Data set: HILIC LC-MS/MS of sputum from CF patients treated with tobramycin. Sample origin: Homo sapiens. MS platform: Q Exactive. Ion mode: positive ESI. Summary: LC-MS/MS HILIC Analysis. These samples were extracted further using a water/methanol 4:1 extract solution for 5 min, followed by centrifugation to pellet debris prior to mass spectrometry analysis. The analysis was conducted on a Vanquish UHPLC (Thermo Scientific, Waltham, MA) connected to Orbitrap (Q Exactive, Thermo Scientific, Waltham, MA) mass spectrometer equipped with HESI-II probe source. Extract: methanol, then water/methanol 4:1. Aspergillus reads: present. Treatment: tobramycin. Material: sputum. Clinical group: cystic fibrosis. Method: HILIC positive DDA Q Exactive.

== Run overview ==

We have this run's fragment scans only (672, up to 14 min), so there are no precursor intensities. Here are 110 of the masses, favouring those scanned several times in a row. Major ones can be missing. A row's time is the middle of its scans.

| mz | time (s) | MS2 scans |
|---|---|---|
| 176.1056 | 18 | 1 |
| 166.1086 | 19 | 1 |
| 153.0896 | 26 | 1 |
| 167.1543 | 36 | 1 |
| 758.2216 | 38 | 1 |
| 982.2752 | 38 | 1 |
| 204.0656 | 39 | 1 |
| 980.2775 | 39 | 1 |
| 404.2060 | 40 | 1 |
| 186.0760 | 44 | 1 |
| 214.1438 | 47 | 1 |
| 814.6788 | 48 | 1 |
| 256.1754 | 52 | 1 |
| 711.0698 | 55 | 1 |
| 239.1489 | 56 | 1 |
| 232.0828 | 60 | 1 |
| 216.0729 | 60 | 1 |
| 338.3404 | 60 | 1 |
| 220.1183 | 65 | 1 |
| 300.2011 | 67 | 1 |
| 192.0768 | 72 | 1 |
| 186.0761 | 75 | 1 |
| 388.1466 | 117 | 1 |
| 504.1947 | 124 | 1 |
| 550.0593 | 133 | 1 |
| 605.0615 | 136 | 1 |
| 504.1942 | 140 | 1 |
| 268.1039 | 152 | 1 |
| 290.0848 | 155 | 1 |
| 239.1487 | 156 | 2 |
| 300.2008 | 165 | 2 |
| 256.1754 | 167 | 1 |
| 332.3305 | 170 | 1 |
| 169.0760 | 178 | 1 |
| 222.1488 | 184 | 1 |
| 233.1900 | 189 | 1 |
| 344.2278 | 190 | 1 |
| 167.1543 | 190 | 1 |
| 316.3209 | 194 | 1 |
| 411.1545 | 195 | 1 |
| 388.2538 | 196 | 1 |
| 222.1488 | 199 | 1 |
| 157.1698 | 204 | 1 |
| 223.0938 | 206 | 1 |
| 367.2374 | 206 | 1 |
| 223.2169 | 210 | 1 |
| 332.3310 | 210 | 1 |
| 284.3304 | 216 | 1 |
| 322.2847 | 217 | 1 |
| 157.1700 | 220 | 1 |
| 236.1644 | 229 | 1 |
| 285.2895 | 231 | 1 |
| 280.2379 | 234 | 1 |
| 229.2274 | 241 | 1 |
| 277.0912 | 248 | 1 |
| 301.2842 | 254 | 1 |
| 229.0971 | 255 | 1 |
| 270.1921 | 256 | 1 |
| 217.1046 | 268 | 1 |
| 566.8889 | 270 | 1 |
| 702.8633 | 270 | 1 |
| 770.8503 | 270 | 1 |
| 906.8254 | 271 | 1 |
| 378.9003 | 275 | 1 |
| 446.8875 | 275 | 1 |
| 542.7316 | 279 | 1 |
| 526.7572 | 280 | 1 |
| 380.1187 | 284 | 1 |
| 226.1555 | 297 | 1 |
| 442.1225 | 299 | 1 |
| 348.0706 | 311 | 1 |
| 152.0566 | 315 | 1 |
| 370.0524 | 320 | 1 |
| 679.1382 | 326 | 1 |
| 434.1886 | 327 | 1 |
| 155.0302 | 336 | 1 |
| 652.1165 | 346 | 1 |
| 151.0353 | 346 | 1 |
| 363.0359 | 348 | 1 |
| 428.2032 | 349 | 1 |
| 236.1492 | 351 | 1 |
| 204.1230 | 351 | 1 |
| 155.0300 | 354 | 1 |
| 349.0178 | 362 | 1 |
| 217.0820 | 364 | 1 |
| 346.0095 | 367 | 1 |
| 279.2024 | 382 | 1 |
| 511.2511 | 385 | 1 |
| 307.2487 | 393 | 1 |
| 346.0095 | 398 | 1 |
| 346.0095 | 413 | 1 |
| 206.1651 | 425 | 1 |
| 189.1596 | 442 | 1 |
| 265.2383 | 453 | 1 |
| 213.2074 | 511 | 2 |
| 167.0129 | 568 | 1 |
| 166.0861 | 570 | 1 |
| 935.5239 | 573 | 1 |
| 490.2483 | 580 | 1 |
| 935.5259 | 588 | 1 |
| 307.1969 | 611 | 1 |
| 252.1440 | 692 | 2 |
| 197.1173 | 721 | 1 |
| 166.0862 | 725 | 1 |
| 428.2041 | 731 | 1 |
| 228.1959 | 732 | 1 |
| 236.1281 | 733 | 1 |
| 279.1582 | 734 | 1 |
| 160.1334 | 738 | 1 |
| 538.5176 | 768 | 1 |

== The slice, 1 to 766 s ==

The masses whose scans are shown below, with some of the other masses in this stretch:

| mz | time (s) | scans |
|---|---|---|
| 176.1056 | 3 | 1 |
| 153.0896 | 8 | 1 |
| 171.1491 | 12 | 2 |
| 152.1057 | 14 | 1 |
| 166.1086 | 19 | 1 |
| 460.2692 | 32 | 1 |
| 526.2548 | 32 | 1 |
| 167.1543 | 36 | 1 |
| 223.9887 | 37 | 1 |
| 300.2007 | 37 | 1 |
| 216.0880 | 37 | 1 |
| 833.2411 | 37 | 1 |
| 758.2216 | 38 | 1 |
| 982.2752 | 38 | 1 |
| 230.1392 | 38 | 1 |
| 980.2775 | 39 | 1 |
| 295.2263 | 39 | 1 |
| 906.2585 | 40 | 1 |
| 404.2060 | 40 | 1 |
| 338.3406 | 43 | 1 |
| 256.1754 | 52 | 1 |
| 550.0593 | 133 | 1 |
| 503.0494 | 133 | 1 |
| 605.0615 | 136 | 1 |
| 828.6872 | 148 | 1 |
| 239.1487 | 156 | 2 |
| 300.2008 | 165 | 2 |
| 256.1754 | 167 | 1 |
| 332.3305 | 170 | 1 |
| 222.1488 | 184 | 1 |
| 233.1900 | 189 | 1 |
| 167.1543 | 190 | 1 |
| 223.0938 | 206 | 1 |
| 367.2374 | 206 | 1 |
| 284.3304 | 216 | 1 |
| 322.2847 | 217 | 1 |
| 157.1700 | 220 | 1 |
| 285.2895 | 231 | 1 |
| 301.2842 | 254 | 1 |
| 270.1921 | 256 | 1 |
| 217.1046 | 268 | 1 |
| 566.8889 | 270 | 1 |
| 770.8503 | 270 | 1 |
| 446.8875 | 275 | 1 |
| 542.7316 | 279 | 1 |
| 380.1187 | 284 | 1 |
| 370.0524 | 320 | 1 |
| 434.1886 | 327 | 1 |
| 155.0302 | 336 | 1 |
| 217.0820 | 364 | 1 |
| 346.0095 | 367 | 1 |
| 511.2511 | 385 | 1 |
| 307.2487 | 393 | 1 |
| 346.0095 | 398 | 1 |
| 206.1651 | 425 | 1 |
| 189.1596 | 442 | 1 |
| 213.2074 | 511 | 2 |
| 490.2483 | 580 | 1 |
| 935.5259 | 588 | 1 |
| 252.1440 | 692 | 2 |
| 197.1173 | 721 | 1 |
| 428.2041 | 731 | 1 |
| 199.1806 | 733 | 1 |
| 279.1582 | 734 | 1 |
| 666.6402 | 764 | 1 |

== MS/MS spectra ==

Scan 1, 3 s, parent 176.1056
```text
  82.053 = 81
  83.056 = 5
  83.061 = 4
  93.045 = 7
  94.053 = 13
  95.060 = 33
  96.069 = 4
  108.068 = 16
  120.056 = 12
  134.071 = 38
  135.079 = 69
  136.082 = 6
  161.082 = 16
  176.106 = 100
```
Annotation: Small ions: 161.082 C8H9N4+, 134.071 C7H8N3+, 120.056 C6H6N3+.

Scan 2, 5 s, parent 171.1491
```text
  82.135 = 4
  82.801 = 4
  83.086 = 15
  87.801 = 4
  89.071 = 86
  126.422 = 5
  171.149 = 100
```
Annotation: Likely formula C9H18N2O ([M+H]+, ion C9H19N2O+). Confidence 0.93.
Structure candidates for C9H18N2O [M+H]+, most likely first:
  2-amino-N-cyclohexylpropanamide, CC(N)C(=O)NC1CCCCC1: 4%
  2-(methylamino)-N-(1-methylcyclopentyl)acetamide, CNCC(=O)NC1(C)CCCC1: 4%
  1-Cyclohexyl-3-ethylurea, CCNC(=O)NC1CCCCC1: 4%
  other: 88%
Assigned peaks:
  83.086 = C6H11+ (loss of C3H8N2O)
  89.071 = C3H9N2O+ (loss of C6H10)
  171.149 = C9H19N2O+ precursor

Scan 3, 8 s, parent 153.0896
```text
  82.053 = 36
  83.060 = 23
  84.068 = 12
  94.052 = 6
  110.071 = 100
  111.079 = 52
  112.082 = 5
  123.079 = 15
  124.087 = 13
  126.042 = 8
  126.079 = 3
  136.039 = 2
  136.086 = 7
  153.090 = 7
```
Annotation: Losses from the precursor: CH2O to 123.079, C2H2O to 111.079. Small ions: 124.087 C6H10N3+, 110.071 C5H8N3+, 83.060 C4H7N2+.

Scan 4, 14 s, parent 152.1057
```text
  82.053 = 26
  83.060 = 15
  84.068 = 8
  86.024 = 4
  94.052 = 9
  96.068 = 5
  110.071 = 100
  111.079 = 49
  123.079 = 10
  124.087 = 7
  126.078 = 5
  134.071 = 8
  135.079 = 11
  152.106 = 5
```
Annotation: Losses from the precursor: NH3 to 135.079. Small ions: 124.087 C6H10N3+, 110.071 C5H8N3+, 83.060 C4H7N2+.

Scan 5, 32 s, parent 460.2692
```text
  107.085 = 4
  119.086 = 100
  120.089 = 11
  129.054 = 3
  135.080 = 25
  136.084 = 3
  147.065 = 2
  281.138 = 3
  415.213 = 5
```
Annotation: Ranked ion formulas (unconfirmed): C26H38NO6+ 0.86. Assuming C26H38NO6+: fragments: 415.213 C24H31O6+, 135.080 C9H11O+, 119.086 C9H11+, 107.085 C8H11+.

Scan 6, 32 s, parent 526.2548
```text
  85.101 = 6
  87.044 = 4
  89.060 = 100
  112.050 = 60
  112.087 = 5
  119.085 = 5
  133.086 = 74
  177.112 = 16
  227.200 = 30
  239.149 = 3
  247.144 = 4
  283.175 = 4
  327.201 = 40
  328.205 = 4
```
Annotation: Small ions: 133.086 C6H13O3+, 119.085 C9H11+, 112.050 C4H6N3O+, 89.060 C4H9O2+, 85.101 C6H13+.

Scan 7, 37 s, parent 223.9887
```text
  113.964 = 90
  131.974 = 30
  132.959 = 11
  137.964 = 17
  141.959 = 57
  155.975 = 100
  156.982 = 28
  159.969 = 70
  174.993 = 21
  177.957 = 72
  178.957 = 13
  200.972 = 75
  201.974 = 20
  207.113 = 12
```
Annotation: Likely inorganic or metal-containing ion. Confidence 0.80.

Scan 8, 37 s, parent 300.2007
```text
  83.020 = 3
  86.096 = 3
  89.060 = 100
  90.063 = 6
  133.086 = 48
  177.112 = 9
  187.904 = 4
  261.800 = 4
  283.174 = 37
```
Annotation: Likely Hexaethylene glycol, OCCOCCOCCOCCOCCOCCO (C12H26O7, [M+NH4]+). Confidence 0.72.
Structure candidates for C12H26O7 [M+NH4]+, most likely first:
  Hexaethylene glycol, OCCOCCOCCOCCOCCOCCO: 72%
  other: 28%
Assigned peaks:
  89.060 = C4H9O2+
  133.086 = C6H13O3+
  283.174 = C12H27O7+ (loss of NH3)

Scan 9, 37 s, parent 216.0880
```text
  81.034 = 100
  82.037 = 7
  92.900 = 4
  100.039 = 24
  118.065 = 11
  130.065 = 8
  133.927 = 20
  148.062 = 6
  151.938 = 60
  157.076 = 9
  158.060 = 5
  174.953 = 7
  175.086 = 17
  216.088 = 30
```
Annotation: Likely kinetin, c1coc(CNc2[nH]cnc3ncnc2-3)c1 (C10H9N5O, [M+H]+). Confidence 0.72. Class: Imidazopyrimidines.
Structure candidates for C10H9N5O [M+H]+, most likely first:
  kinetin, c1coc(CNc2[nH]cnc3ncnc2-3)c1: 72%
  N-(furan-2-ylmethyl)-1H-pyrazolo[5,4-d]pyrimidin-4-amine, c1coc(CN=c2ncnc3[nH][nH]cc2-3)c1: 3%
  other: 25%
Assigned peaks:
  81.034 = C5H5O+
  118.065 = C8H8N+ (loss of C2H2N4O)
  148.062 = C6H6N5+ (loss of C4H4O)
  175.086 = C8H9N5+•
  216.088 = C10H10N5O+ precursor

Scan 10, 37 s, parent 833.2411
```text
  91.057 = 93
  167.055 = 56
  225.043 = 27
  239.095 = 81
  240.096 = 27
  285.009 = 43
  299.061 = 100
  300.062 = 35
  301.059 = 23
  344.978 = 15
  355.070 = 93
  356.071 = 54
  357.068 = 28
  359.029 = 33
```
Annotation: Likely siloxane background ion. Confidence 0.95.

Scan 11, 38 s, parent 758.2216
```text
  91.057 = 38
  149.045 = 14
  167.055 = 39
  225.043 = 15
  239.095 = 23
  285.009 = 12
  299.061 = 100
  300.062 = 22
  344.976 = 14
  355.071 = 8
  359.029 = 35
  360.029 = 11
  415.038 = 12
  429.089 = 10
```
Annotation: Likely siloxane background ion. Confidence 0.95.

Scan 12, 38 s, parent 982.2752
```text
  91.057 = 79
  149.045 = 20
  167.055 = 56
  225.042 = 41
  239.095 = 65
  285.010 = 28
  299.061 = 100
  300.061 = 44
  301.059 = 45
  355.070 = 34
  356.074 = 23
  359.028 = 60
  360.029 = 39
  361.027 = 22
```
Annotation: Likely siloxane background ion. Confidence 0.95.

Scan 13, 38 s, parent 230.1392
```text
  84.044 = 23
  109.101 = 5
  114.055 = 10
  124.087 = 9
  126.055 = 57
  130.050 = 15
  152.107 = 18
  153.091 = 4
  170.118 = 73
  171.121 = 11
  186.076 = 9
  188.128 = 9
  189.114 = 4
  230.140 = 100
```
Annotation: Tentative composition C12H16N5+. A better scan would help confirm this. Some main peaks are unassigned, so the spectrum may be mixed.

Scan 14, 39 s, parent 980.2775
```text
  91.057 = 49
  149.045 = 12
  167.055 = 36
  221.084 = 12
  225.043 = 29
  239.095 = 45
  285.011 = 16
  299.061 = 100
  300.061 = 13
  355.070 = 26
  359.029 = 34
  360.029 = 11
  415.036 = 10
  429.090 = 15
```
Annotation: Likely siloxane background ion. Confidence 0.95.

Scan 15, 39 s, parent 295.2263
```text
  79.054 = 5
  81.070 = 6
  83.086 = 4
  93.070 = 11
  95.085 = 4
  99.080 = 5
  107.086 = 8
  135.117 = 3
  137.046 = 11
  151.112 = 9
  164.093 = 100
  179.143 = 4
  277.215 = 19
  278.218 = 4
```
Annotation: Tentative composition C18H31O3+. Some main peaks are unassigned, so the spectrum may be mixed.

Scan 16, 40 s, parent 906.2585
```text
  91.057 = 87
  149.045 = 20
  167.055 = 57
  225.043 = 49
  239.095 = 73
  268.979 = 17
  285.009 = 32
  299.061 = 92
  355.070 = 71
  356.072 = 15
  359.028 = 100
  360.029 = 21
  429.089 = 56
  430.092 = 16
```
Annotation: Likely siloxane background ion. Confidence 0.95.

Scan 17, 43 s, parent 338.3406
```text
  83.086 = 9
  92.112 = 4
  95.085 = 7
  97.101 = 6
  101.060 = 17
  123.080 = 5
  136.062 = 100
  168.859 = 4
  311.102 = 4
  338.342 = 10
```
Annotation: Small ions: 136.062 C5H6N5+, 101.060 C5H9O2+, 97.101 C7H13+, 95.085 C7H11+, 83.086 C6H11+.

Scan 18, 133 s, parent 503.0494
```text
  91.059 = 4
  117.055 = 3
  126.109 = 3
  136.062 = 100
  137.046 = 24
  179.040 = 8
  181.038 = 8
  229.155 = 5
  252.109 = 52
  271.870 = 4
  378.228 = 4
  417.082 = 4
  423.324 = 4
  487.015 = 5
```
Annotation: Small ions: 137.046 C5H5N4O+, 136.062 C5H6N5+.

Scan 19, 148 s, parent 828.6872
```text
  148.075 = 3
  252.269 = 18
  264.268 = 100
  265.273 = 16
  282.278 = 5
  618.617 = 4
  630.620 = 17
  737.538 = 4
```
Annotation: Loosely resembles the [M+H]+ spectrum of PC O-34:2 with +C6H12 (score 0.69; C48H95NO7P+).

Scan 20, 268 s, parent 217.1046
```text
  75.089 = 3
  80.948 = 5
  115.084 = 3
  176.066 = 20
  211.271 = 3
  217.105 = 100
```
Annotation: Ranked ion formulas (unconfirmed): C14H17S+ 0.22.

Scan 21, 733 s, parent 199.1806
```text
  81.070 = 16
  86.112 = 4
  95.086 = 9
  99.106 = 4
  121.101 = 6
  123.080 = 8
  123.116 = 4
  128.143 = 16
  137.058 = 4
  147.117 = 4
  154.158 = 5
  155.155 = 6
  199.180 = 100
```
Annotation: Likely formula C11H22N2O ([M+H]+, ion C11H23N2O+). Confidence 0.82.
Assigned peaks:
  81.070 = C6H9+
  95.086 = C7H11+
  121.101 = C9H13+
  123.116 = C9H15+ (loss of C2H8N2O)
  128.143 = C8H18N+ (loss of C3H5NO)
  155.155 = C9H19N2+ (loss of C2H4O)
  199.180 = C11H23N2O+ precursor

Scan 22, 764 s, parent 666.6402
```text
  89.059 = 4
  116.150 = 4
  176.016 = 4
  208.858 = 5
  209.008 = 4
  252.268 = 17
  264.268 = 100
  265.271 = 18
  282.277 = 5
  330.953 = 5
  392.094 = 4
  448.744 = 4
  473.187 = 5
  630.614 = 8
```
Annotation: Tentative composition C42H84NO4+. Another ion of the same compound would help confirm this. Confidence 0.82.
Assigned peaks:
  252.268 = C17H34N+
  264.268 = C18H34N+

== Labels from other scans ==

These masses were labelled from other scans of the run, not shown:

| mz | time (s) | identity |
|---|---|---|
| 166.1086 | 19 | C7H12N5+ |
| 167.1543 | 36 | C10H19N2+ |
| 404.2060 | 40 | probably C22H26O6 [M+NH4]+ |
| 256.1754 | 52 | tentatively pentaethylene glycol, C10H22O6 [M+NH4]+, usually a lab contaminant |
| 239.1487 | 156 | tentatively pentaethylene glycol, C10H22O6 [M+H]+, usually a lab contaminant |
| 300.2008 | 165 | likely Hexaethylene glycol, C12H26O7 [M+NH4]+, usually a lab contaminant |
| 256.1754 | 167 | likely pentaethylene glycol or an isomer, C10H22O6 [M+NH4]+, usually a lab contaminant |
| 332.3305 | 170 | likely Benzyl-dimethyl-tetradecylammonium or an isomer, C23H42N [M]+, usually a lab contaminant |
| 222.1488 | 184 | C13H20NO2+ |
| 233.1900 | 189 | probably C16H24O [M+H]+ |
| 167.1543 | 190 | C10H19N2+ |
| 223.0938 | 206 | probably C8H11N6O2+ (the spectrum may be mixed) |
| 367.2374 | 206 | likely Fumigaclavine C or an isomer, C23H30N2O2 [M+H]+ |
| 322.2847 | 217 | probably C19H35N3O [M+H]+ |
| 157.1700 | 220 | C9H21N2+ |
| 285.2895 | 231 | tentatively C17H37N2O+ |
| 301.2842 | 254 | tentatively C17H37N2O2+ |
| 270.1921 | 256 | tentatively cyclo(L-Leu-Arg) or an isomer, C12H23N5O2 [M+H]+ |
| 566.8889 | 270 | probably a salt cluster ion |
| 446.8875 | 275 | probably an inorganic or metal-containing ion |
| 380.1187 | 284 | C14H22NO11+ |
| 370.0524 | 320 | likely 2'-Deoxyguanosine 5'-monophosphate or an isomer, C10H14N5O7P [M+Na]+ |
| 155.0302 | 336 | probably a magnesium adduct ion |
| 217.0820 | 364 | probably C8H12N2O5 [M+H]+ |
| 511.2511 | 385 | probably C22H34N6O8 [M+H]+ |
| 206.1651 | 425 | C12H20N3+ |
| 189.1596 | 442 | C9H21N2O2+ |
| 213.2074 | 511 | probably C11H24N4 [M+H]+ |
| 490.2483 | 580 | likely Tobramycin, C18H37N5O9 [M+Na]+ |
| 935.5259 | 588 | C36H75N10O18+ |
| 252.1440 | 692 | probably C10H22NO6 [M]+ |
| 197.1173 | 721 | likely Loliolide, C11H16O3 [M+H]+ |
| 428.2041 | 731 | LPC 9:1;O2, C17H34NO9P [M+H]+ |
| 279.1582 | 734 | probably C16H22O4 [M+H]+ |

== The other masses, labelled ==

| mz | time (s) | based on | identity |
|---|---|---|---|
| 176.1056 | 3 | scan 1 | unassigned |
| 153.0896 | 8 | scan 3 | unassigned |
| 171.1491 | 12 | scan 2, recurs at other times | probably C9H18N2O [M+H]+ (perhaps background, or a peak's tail) |
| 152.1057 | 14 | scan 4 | unassigned |
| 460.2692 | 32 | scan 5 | unassigned |
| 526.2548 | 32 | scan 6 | unassigned |
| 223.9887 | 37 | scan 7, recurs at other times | probably an inorganic or metal-containing ion (perhaps background, or a peak's tail) |
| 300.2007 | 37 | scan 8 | likely Hexaethylene glycol, C12H26O7 [M+NH4]+, usually a lab contaminant |
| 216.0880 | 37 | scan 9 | likely kinetin, C10H9N5O [M+H]+ |
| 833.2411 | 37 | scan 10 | probably a siloxane background ion |
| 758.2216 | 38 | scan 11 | probably a siloxane background ion |
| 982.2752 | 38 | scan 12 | probably a siloxane background ion |
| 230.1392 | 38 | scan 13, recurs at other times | tentatively C12H16N5+ (the spectrum may be mixed) (perhaps background, or a peak's tail) |
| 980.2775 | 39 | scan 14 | probably a siloxane background ion |
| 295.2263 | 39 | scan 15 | tentatively C18H31O3+ (the spectrum may be mixed) |
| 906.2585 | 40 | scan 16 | probably a siloxane background ion |
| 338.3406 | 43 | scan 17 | unassigned |
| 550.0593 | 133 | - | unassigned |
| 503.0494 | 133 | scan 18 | unassigned |
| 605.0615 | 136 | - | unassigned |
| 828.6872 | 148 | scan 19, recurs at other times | unassigned (perhaps background, or a peak's tail) |
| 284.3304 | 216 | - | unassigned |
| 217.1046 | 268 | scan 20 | unassigned |
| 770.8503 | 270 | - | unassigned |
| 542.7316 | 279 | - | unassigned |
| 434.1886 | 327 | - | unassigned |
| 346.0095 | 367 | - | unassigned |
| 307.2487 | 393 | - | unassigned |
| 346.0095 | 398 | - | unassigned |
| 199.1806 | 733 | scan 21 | probably C11H22N2O [M+H]+ |
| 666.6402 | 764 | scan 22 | tentatively C42H84NO4+ |